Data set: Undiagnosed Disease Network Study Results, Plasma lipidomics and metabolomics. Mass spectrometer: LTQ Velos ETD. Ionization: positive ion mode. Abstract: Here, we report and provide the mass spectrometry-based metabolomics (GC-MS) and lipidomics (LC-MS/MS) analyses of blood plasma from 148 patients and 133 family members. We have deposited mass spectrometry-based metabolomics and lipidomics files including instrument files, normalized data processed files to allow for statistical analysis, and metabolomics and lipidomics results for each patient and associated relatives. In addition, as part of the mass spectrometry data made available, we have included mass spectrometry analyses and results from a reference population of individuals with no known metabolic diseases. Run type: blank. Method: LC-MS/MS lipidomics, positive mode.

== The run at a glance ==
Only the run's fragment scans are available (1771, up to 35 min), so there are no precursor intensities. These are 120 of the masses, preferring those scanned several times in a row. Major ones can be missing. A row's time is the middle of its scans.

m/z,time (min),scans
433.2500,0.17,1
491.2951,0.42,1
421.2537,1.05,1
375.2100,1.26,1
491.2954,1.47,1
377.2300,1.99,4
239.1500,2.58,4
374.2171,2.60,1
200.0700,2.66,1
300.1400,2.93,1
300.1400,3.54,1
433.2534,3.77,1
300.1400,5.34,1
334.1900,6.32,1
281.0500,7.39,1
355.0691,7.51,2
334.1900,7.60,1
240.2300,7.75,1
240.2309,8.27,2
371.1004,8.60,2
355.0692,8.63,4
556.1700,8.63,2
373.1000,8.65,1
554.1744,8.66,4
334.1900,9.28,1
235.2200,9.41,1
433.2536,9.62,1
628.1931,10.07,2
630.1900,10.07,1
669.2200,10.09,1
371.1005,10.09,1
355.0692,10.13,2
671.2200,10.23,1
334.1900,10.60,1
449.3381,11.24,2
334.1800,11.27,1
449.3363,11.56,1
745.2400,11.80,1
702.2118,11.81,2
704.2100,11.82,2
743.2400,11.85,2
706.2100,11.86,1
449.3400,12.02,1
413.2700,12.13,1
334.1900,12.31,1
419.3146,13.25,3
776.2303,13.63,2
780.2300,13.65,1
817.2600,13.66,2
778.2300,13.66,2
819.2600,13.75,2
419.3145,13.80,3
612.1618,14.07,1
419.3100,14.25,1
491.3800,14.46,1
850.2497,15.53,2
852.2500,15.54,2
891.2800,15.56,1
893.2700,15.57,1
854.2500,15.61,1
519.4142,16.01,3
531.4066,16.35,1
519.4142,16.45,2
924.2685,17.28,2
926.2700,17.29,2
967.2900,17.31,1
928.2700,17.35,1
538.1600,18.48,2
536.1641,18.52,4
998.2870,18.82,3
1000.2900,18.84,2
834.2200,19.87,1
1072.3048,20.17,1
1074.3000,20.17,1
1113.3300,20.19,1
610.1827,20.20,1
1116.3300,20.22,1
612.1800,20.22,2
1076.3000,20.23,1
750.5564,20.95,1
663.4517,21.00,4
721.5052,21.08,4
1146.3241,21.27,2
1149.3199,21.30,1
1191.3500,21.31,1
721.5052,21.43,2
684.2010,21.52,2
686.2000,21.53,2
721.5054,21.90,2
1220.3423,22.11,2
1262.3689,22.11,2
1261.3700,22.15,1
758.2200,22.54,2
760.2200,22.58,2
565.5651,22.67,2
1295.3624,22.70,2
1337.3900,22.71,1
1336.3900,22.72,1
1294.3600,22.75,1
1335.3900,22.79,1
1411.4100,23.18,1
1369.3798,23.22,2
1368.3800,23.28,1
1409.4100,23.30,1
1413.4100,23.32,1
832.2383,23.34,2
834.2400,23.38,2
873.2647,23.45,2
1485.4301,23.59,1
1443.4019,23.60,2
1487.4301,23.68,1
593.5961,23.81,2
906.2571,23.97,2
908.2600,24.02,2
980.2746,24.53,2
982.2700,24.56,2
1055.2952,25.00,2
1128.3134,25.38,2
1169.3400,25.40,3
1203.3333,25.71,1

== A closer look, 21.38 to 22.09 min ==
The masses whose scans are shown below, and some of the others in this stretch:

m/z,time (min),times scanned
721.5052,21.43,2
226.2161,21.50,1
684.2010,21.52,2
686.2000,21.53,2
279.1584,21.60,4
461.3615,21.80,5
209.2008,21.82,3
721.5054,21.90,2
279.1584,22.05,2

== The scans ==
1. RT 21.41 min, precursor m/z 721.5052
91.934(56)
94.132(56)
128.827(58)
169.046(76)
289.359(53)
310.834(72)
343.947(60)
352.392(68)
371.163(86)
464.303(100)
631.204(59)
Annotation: Best ion formula, uncertain: C38H73O12+. A better scan would help confirm this.

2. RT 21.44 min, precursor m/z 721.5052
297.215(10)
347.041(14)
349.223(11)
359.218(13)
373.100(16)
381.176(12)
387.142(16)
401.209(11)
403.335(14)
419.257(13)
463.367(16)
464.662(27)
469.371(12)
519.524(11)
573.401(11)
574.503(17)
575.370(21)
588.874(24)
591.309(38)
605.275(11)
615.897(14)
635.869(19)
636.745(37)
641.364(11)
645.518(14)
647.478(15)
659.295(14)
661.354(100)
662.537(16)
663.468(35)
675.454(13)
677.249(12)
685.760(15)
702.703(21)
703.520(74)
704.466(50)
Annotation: Best ion formula, uncertain: C38H73O12+. A better scan would help confirm this.

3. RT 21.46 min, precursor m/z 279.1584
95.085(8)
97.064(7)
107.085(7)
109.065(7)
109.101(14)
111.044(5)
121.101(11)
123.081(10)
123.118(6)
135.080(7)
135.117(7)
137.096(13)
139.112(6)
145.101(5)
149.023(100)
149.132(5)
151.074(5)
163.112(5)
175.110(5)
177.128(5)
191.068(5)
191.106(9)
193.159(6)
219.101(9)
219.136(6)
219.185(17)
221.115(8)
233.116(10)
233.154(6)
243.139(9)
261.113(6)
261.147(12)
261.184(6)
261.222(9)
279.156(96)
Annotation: Likely formula C16H22O4 ([M+H]+, ion C16H23O4+). Confidence 1.00.
Ranked candidates for C16H22O4 [M+H]+: 16% Dibutyl phthalate, CCCCOC(=O)c1ccccc1C(=O)OCCCC; 3% Diisobutyl phthalate, CC(C)COC(=O)c1ccccc1C(=O)OCC(C)C; 3% Octyl hydrogen phthalate, CCCCCCCCOC(=O)c1ccccc1C(=O)O; 78% not listed
Peak formulas, by exact mass: 95.085 C7H11+ (C9H12O4 lost); 97.064 C6H9O+ (C10H14O3 lost); 107.085 C8H11+ (C8H12O4 lost); 109.065 C7H9O+ (C9H14O3 lost); 109.101 C8H13+ (C8H10O4 lost); 111.044 C6H7O2+ (C10H16O2 lost); 121.101 C9H13+ (C7H10O4 lost); 123.081 C8H11O+ (C8H12O3 lost); 123.118 C9H15+ (C7H8O4 lost); 135.080 C9H11O+ (C7H12O3 lost); 135.117 C10H15+ (C6H8O4 lost); 137.096 C9H13O+ (C7H10O3 lost); 139.112 C9H15O+ (C7H8O3 lost); 145.101 C11H13+ (C5H10O4 lost); 149.023 C8H5O3+ (C8H18O lost); 149.132 C11H17+ (C5H6O4 lost); 151.074 C9H11O2+ (C7H12O2 lost); 163.112 C11H15O+ (C5H8O3 lost); 175.110 C12H15O+ (C4H8O3 lost); 177.128 C12H17O+ (C4H6O3 lost); 191.106 C12H15O2+ (C4H8O2 lost); 193.159 C13H21O+ (C3H2O3 lost); 219.101 C13H15O3+ (C3H8O lost); 233.116 C14H17O3+ (C2H6O lost); 233.154 C15H21O2+ (CH2O2 lost); 243.139 C16H19O2+ (2 H2O lost); 261.147 C16H21O3+ (H2O lost); 279.156 C16H23O4+ precursor

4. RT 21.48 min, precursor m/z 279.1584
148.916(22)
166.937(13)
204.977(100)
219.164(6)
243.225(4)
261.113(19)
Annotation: The ion is C16H23O4+. A better scan would help confirm this. Some main peaks are unassigned, so the spectrum may be mixed.

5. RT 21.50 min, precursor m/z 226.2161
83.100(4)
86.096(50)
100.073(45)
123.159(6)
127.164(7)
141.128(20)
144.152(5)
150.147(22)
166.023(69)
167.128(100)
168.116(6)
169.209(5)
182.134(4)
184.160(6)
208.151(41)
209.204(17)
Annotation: Best ion formula, uncertain: C14H28NO+. Some main peaks are unassigned, so the spectrum may be mixed.

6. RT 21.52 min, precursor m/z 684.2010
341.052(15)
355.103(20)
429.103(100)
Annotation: Reads as siloxane background ion. A better scan would help confirm this. Confidence 0.93.

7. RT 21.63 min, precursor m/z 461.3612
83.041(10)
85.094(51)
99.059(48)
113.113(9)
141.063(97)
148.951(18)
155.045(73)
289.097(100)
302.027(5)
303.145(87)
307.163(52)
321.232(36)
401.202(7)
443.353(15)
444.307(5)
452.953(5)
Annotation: Best ion formula, uncertain: C29H49O4+. A better scan would help confirm this. Some main peaks are unassigned, so the spectrum may be mixed.

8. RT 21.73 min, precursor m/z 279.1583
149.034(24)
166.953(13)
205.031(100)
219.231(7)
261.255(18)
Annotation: The ion is C16H23O4+. A better scan would help confirm this. Some main peaks are unassigned, so the spectrum may be mixed.

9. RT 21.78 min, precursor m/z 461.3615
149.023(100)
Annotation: Likely formula C29H48O4 ([M+H]+, ion C29H49O4+). Confidence 0.98.
Ranked candidates for C29H48O4 [M+H]+: 23% 1-O-decyl 2-O-undecyl benzene-1,2-dicarboxylate, CCCCCCCCCCCOC(=O)c1ccccc1C(=O)OCCCCCCCCCC; 11% 2-henicosoxycarbonylbenzoic acid, CCCCCCCCCCCCCCCCCCCCCOC(=O)c1ccccc1C(=O)O; 66% not listed
Peak formulas, by exact mass: 149.023 C8H5O3+

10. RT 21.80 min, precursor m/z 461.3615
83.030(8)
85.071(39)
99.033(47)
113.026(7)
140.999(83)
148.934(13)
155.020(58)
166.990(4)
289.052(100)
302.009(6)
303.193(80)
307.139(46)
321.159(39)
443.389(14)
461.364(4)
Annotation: Best ion formula, uncertain: C29H49O4+. Some main peaks are unassigned, so the spectrum may be mixed.

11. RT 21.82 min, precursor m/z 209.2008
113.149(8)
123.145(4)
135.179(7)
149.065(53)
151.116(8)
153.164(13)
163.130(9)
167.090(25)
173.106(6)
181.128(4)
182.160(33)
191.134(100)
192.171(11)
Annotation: Best ion formula, uncertain: C13H25N2+. The call may need more than this one scan. Some main peaks are unassigned, so the spectrum may be mixed.

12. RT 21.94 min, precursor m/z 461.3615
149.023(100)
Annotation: Likely formula C29H48O4 ([M+H]+, ion C29H49O4+). Confidence 0.98. Likely class: Benzene and substituted derivatives.
Ranked candidates for C29H48O4 [M+H]+: 23% 1-O-decyl 2-O-undecyl benzene-1,2-dicarboxylate, CCCCCCCCCCCOC(=O)c1ccccc1C(=O)OCCCCCCCCCC; 11% 2-henicosoxycarbonylbenzoic acid, CCCCCCCCCCCCCCCCCCCCCOC(=O)c1ccccc1C(=O)O; 66% not listed
Peak formulas, by exact mass: 149.023 C8H5O3+

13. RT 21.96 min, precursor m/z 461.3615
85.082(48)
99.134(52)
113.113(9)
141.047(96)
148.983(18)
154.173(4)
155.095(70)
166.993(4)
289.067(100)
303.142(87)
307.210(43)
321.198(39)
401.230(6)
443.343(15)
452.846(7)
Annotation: The ion is C29H49O4+. A better scan would help confirm this. Some main peaks are unassigned, so the spectrum may be mixed.

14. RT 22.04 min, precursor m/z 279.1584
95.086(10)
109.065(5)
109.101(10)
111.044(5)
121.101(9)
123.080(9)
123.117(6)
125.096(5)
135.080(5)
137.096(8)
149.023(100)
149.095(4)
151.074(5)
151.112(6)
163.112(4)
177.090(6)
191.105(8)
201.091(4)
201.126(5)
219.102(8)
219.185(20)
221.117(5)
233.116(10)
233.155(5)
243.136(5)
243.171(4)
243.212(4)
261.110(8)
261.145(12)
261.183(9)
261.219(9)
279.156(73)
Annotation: Likely formula C16H22O4 ([M+H]+, ion C16H23O4+). Confidence 1.00.
Peak formulas, by exact mass: 95.086 C7H11+ (C9H12O4 lost); 109.065 C7H9O+ (C9H14O3 lost); 109.101 C8H13+ (C8H10O4 lost); 111.044 C6H7O2+ (C10H16O2 lost); 121.101 C9H13+ (C7H10O4 lost); 123.080 C8H11O+ (C8H12O3 lost); 123.117 C9H15+ (C7H8O4 lost); 125.096 C8H13O+ (C8H10O3 lost); 135.080 C9H11O+ (C7H12O3 lost); 137.096 C9H13O+ (C7H10O3 lost); 149.023 C8H5O3+ (C8H18O lost); 149.095 C10H13O+ (C6H10O3 lost); 151.074 C9H11O2+ (C7H12O2 lost); 151.112 C10H15O+ (C6H8O3 lost); 163.112 C11H15O+ (C5H8O3 lost); 177.090 C11H13O2+ (C5H10O2 lost); 191.105 C12H15O2+ (C4H8O2 lost); 201.091 C13H13O2+; 201.126 C14H17O+ (C2H6O3 lost); 219.102 C13H15O3+ (C3H8O lost); 221.117 C13H17O3+ (C3H6O lost); 233.116 C14H17O3+ (C2H6O lost); 233.155 C15H21O2+ (CH2O2 lost); 243.136 C16H19O2+ (2 H2O lost); 279.156 C16H23O4+ precursor

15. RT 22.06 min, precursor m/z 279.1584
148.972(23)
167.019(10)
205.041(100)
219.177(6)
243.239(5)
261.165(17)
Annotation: The ion is C16H23O4+. A better scan would help confirm this. Some main peaks are unassigned, so the spectrum may be mixed.

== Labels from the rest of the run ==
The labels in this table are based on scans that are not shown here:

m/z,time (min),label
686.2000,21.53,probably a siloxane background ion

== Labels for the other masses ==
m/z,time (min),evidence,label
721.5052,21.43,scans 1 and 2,tentatively C38H73O12+
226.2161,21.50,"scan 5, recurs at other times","tentatively C14H28NO+ (the spectrum may be mixed) (perhaps background, or a peak's tail)"
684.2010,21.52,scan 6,probably a siloxane background ion
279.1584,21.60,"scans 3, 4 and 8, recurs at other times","probably C16H22O4 [M+H]+ (perhaps background, or a peak's tail)"
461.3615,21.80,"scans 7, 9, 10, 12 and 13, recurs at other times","probably C29H48O4 [M+H]+ (perhaps background, or a peak's tail)"
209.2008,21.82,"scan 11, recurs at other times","tentatively C13H25N2+ (the spectrum may be mixed) (perhaps background, or a peak's tail)"
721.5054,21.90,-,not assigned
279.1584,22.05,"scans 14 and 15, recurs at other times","probably C16H22O4 [M+H]+ (perhaps background, or a peak's tail)"